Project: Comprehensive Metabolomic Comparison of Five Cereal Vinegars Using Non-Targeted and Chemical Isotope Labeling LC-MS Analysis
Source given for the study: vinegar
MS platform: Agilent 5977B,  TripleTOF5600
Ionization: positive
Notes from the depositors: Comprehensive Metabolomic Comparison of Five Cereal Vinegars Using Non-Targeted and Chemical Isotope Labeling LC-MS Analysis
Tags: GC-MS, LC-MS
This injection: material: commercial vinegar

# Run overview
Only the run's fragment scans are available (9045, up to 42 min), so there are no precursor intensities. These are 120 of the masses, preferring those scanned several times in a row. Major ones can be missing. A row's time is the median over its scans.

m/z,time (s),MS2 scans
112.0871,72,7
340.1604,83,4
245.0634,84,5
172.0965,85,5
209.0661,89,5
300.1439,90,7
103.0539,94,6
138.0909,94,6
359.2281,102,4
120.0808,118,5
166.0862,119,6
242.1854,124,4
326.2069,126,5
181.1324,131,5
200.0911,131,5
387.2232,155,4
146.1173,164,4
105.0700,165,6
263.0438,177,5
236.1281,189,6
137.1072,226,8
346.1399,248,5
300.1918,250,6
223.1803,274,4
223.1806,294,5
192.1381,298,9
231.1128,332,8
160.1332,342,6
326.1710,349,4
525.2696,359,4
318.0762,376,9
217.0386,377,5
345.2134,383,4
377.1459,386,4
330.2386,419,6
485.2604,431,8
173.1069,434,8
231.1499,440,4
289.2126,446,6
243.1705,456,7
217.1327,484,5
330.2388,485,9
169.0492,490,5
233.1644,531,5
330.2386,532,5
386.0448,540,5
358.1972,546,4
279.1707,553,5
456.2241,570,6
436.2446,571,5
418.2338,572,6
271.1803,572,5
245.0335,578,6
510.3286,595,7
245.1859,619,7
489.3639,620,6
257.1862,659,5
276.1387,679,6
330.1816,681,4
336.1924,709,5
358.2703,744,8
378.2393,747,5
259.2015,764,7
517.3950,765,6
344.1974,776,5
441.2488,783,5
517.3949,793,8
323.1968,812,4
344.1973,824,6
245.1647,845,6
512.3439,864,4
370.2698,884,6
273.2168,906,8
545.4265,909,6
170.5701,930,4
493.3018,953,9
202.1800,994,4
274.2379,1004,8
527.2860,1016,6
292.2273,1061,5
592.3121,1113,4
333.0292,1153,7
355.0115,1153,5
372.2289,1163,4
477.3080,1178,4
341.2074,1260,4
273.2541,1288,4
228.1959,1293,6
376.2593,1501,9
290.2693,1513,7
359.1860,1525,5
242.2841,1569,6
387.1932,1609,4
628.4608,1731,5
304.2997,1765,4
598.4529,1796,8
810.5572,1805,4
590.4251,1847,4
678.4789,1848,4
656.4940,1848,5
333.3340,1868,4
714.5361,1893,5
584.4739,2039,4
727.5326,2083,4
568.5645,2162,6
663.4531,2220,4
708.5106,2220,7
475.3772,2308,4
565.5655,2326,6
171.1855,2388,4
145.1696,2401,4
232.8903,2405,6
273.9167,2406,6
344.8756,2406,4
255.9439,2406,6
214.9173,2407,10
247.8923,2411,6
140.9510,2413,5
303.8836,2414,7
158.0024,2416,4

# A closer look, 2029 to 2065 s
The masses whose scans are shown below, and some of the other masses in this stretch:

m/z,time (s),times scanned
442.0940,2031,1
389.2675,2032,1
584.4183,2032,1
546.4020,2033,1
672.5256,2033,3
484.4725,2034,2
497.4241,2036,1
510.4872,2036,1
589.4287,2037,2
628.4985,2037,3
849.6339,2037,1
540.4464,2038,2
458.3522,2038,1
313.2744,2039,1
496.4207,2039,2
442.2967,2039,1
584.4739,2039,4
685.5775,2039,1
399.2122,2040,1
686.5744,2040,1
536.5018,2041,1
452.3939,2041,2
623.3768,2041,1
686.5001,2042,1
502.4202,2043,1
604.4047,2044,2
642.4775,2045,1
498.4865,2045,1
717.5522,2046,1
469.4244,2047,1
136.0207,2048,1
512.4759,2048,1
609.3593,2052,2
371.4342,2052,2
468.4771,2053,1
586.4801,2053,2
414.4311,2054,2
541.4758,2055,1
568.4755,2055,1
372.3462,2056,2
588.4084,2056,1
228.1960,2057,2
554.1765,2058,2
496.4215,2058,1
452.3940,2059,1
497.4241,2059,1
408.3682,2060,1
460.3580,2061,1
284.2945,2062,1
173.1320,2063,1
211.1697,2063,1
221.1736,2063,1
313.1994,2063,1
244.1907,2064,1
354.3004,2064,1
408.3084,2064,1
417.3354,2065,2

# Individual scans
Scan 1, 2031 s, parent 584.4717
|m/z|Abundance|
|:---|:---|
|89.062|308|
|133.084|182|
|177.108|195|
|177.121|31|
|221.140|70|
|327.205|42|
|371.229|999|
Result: Tentative composition C30H66NO9+. The call may need more than this one scan. Estimated probability 0.66.
Fragment ions: 371.229 C16H35O9+
Possible structures for C30H62O9 [M+NH4]+ (probability): CCCCCCCCCCCCCCOCCOCCOCCOCCOCCOCCOCCOCCO 0.37; none of these 0.63

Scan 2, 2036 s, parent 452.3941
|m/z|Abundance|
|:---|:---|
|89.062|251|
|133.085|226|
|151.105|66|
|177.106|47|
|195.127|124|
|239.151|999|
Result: Composition C24H54NO6+; not identified further.

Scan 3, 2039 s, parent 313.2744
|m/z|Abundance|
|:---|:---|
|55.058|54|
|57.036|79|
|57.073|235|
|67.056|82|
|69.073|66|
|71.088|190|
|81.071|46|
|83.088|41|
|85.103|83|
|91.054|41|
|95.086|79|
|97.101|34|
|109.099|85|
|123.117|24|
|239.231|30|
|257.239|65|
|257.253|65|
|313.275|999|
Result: Composition C19H37O3+; not identified further. A better scan would help confirm this.

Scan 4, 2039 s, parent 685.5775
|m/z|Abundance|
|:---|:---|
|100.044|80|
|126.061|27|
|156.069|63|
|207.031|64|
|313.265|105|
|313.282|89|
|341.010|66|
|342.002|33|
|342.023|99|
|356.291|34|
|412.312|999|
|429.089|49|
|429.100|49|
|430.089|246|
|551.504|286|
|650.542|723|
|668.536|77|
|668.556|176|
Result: Precursor loses NH3 to 668.556, H2O + NH3 to 650.542.

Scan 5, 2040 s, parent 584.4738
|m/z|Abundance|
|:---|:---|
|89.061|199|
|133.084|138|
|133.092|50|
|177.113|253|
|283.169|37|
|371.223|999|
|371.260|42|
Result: Tentative composition C30H66NO9+. The call may need more than this one scan. Much of the strong signal is not assigned to this ion.

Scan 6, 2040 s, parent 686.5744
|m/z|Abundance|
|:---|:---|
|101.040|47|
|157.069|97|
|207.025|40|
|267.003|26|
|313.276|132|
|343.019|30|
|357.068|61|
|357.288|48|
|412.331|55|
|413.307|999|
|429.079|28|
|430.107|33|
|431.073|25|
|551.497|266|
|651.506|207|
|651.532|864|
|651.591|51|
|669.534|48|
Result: [M+NH4]+ of DG 16:0_24:6, C43H72O5 (rule-based lipid annotation). Double-bond positions are not determined.
Fragment ions: 651.532 C43H71O4+ (loss of H2O + NH3); 413.307 C27H41O3+; 313.276 C19H37O3+

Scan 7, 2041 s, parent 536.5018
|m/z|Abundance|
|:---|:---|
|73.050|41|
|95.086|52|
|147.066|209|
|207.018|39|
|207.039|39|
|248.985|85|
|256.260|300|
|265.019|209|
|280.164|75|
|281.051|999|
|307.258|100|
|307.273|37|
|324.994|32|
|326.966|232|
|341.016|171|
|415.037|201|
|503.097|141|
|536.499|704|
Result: Likely siloxane background ion. Estimated probability 0.95.

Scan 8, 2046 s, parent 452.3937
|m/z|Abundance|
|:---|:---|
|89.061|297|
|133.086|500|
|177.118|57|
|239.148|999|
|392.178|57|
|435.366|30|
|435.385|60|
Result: Likely CCCCCCCCCCCCCCOCCOCCOCCOCCOCCO or a close isomer (C24H50O6, [M+NH4]+). Estimated probability 0.73. Class: Organooxygen compounds.
Fragment ions: 239.148 C10H23O6+

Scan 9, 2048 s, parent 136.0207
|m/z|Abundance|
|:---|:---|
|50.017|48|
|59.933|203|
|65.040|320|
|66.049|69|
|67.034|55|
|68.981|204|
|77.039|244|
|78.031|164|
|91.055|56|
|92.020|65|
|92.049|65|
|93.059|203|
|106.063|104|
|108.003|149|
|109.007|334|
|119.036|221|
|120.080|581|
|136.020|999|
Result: Fragments with one fitting formula: 77.039 C6H5+.

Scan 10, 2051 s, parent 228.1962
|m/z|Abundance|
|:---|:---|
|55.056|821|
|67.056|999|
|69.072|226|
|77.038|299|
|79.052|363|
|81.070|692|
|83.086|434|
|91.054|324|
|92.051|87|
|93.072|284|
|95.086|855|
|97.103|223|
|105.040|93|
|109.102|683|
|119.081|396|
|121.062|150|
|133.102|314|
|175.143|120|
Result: Tentative composition C13H26NO2+. The call may need more than this one scan. Estimated probability 0.65.
Fragment ions: 133.102 C10H13+; 109.102 C8H13+; 95.086 C7H11+; 91.054 C7H7+; 83.086 C6H11+; 81.070 C6H9+; 77.038 C6H5+

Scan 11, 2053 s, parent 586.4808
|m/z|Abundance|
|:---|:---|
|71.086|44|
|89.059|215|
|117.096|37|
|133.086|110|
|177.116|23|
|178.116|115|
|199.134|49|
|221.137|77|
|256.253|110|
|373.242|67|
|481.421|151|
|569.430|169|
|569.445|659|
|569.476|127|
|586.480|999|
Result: Fragments with one fitting formula: 89.059 C4H9O2+, 71.086 C5H11+.

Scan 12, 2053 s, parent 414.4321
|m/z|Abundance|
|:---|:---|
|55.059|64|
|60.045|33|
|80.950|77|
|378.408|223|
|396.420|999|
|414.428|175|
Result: Composition C26H56NO2+; not identified further. Estimated probability 0.92.
Fragment ions: 414.428 C26H56NO2+ (precursor); 396.420 C26H54NO+ (loss of H2O); 378.408 C26H52N+ (loss of 2 H2O)
Possible structures for C26H55NO2 [M+H]+ (probability): 24-(2-hydroxyethylamino)tetracosan-1-ol, OCCCCCCCCCCCCCCCCCCCCCCCCNCCO 0.09; 22-(4-hydroxybutylamino)docosan-1-ol, OCCCCCCCCCCCCCCCCCCCCCCNCCCCO 0.04; none of these 0.87

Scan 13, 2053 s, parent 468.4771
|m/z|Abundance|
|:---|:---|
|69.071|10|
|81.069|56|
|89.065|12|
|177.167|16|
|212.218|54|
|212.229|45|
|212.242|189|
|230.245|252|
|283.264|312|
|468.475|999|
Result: Tentative composition C30H62NO2+. A better scan would help confirm this.

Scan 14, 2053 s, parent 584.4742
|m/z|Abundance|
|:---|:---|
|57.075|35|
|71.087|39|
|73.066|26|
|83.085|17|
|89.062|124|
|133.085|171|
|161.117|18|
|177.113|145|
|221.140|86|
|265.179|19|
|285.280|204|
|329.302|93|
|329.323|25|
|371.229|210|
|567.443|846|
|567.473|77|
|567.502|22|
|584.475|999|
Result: Likely formula C30H62O9 ([M+NH4]+, ion C30H66NO9+).

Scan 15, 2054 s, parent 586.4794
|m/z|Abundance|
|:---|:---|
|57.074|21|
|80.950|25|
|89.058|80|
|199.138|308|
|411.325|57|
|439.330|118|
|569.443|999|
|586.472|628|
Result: Tentative composition C30H66NO9+. The selected precursor is its M+2 isotope peak.

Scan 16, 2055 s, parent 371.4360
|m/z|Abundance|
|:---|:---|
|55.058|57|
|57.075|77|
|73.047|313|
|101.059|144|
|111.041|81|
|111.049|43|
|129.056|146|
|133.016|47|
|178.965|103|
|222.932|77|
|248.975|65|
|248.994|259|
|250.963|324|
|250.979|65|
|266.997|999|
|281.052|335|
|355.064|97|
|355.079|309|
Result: Likely siloxane background ion. Estimated probability 0.95.

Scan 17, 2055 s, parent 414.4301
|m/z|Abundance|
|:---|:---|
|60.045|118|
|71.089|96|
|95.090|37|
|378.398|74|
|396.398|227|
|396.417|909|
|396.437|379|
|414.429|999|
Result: Composition C26H56NO2+; not identified further. A better scan would help confirm this.

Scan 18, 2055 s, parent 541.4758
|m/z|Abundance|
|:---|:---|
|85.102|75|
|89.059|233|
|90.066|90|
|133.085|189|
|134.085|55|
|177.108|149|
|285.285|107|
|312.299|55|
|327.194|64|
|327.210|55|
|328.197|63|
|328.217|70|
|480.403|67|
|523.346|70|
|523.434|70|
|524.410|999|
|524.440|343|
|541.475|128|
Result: Fragments with one fitting formula: 89.059 C4H9O2+, 85.102 C6H13+.

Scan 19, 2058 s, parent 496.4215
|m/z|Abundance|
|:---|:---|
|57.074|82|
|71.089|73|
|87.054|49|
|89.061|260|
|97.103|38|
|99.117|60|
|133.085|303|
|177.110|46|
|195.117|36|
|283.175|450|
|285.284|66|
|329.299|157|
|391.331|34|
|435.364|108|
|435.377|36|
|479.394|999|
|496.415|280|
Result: Tentatively 3,6,9,12,15,18-Hexaoxadotriacontan-1-ol, CCCCCCCCCCCCCCOCCOCCOCCOCCOCCOCCO or a related isomer (C26H54O7, [M+NH4]+). Estimated probability 0.59. Class: Organooxygen compounds. A better scan would help confirm this.
Fragment ions: 479.394 C26H55O7+ (loss of NH3); 283.175 C12H27O7+; 99.117 C7H15+

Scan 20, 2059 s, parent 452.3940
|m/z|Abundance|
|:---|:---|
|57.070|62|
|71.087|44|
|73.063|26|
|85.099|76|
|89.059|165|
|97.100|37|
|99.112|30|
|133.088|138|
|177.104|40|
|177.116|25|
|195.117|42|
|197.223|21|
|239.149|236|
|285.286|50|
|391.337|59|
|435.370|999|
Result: Likely formula C24H50O6 ([M+NH4]+, ion C24H54NO6+). Estimated probability 0.90. Class: Organooxygen compounds.
Fragment ions: 435.370 C24H51O6+ (loss of NH3); 239.149 C10H23O6+; 57.070 C4H9+
Possible structures for C24H50O6 [M+NH4]+ (probability): CCCCCCCCCCCCCCOCCOCCOCCOCCOCCO 0.54; none of these 0.46

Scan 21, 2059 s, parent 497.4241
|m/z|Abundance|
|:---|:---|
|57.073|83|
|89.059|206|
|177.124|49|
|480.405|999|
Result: Tentative composition C26H58NO7+. The selected precursor is its M+1 isotope peak.

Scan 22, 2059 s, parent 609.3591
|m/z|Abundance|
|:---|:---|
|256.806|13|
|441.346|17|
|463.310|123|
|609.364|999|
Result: Tentative composition C31H54NaO10+. Another ion of the same compound would help confirm this.

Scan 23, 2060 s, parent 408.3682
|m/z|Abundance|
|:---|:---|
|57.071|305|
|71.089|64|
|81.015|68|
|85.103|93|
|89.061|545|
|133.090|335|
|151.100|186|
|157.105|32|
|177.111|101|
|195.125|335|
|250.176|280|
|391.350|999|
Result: Tentative composition C22H50NO5+. The call may need more than this one scan.

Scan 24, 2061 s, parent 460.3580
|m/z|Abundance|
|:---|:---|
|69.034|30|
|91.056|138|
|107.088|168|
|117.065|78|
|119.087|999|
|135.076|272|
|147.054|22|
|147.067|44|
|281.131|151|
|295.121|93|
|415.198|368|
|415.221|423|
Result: Fragments with one fitting formula: 119.087 C9H11+, 117.065 C4H9N2O2+.

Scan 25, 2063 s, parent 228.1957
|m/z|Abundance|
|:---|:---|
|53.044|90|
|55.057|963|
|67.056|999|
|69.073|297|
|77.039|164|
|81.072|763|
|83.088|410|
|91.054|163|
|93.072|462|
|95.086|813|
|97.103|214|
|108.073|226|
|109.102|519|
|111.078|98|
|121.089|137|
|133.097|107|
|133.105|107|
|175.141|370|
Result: Tentative composition C13H26NO2+. The call may need more than this one scan. Much of the strong signal is not assigned to this ion.

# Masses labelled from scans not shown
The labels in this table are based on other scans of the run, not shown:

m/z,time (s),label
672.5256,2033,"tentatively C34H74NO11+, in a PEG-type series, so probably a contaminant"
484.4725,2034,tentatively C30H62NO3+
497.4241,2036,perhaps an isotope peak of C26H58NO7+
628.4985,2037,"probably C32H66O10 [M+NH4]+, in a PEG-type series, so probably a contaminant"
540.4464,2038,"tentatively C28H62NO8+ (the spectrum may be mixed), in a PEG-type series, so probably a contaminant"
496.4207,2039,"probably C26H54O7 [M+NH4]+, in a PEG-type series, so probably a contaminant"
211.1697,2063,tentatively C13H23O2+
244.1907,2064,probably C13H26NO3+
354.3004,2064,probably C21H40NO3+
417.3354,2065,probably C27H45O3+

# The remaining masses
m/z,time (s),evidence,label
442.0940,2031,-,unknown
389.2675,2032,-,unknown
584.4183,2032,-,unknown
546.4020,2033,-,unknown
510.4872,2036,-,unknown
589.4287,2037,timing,"probably [M+Na]+ of the molecule that gives 584.4739 (C30H62O9), in a PEG-type series, so probably a contaminant"
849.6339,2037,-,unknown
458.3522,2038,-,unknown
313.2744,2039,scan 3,probably C19H37O3+
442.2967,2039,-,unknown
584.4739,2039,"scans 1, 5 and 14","probably C30H62O9 [M+NH4]+, in a PEG-type series, so probably a contaminant"
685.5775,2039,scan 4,unknown
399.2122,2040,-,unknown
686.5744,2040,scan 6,"DG 16:0_24:6, C43H72O5 [M+NH4]+"
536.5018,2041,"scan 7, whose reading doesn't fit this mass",unknown
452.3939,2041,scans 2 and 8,"likely CCCCCCCCCCCCCCOCCOCCOCCOCCOCCO or an isomer, C24H50O6 [M+NH4]+, usually a lab contaminant"
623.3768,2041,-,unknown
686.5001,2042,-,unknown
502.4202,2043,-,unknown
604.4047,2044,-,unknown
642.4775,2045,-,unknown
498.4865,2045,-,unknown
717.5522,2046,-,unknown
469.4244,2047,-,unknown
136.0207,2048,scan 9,unknown
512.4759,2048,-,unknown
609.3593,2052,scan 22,tentatively C31H54NaO10+
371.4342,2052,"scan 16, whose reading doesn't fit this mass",unknown
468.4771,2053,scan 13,tentatively C30H62NO2+
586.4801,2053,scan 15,perhaps an isotope peak of C30H66NO9+
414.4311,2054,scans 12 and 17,C26H56NO2+
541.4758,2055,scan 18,unknown
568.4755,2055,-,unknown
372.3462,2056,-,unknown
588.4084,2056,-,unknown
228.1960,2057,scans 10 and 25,tentatively C13H26NO2+
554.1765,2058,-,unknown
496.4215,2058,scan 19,"tentatively 3,6,9,12,15,18-Hexaoxadotriacontan-1-ol or an isomer, C26H54O7 [M+NH4]+, usually a lab contaminant"
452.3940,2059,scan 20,probably C24H50O6 [M+NH4]+
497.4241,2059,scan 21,perhaps an isotope peak of C26H58NO7+
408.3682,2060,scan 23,tentatively C22H50NO5+
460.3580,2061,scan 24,unknown
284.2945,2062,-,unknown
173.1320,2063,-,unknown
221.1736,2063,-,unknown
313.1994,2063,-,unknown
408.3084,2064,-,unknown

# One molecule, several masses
- At 2039 s, 2 masses probably come from one molecule, C30H62O9, in a PEG-type series, so probably a contaminant: 584.4739 [M+NH4]+ and 589.4287 [M+Na]+.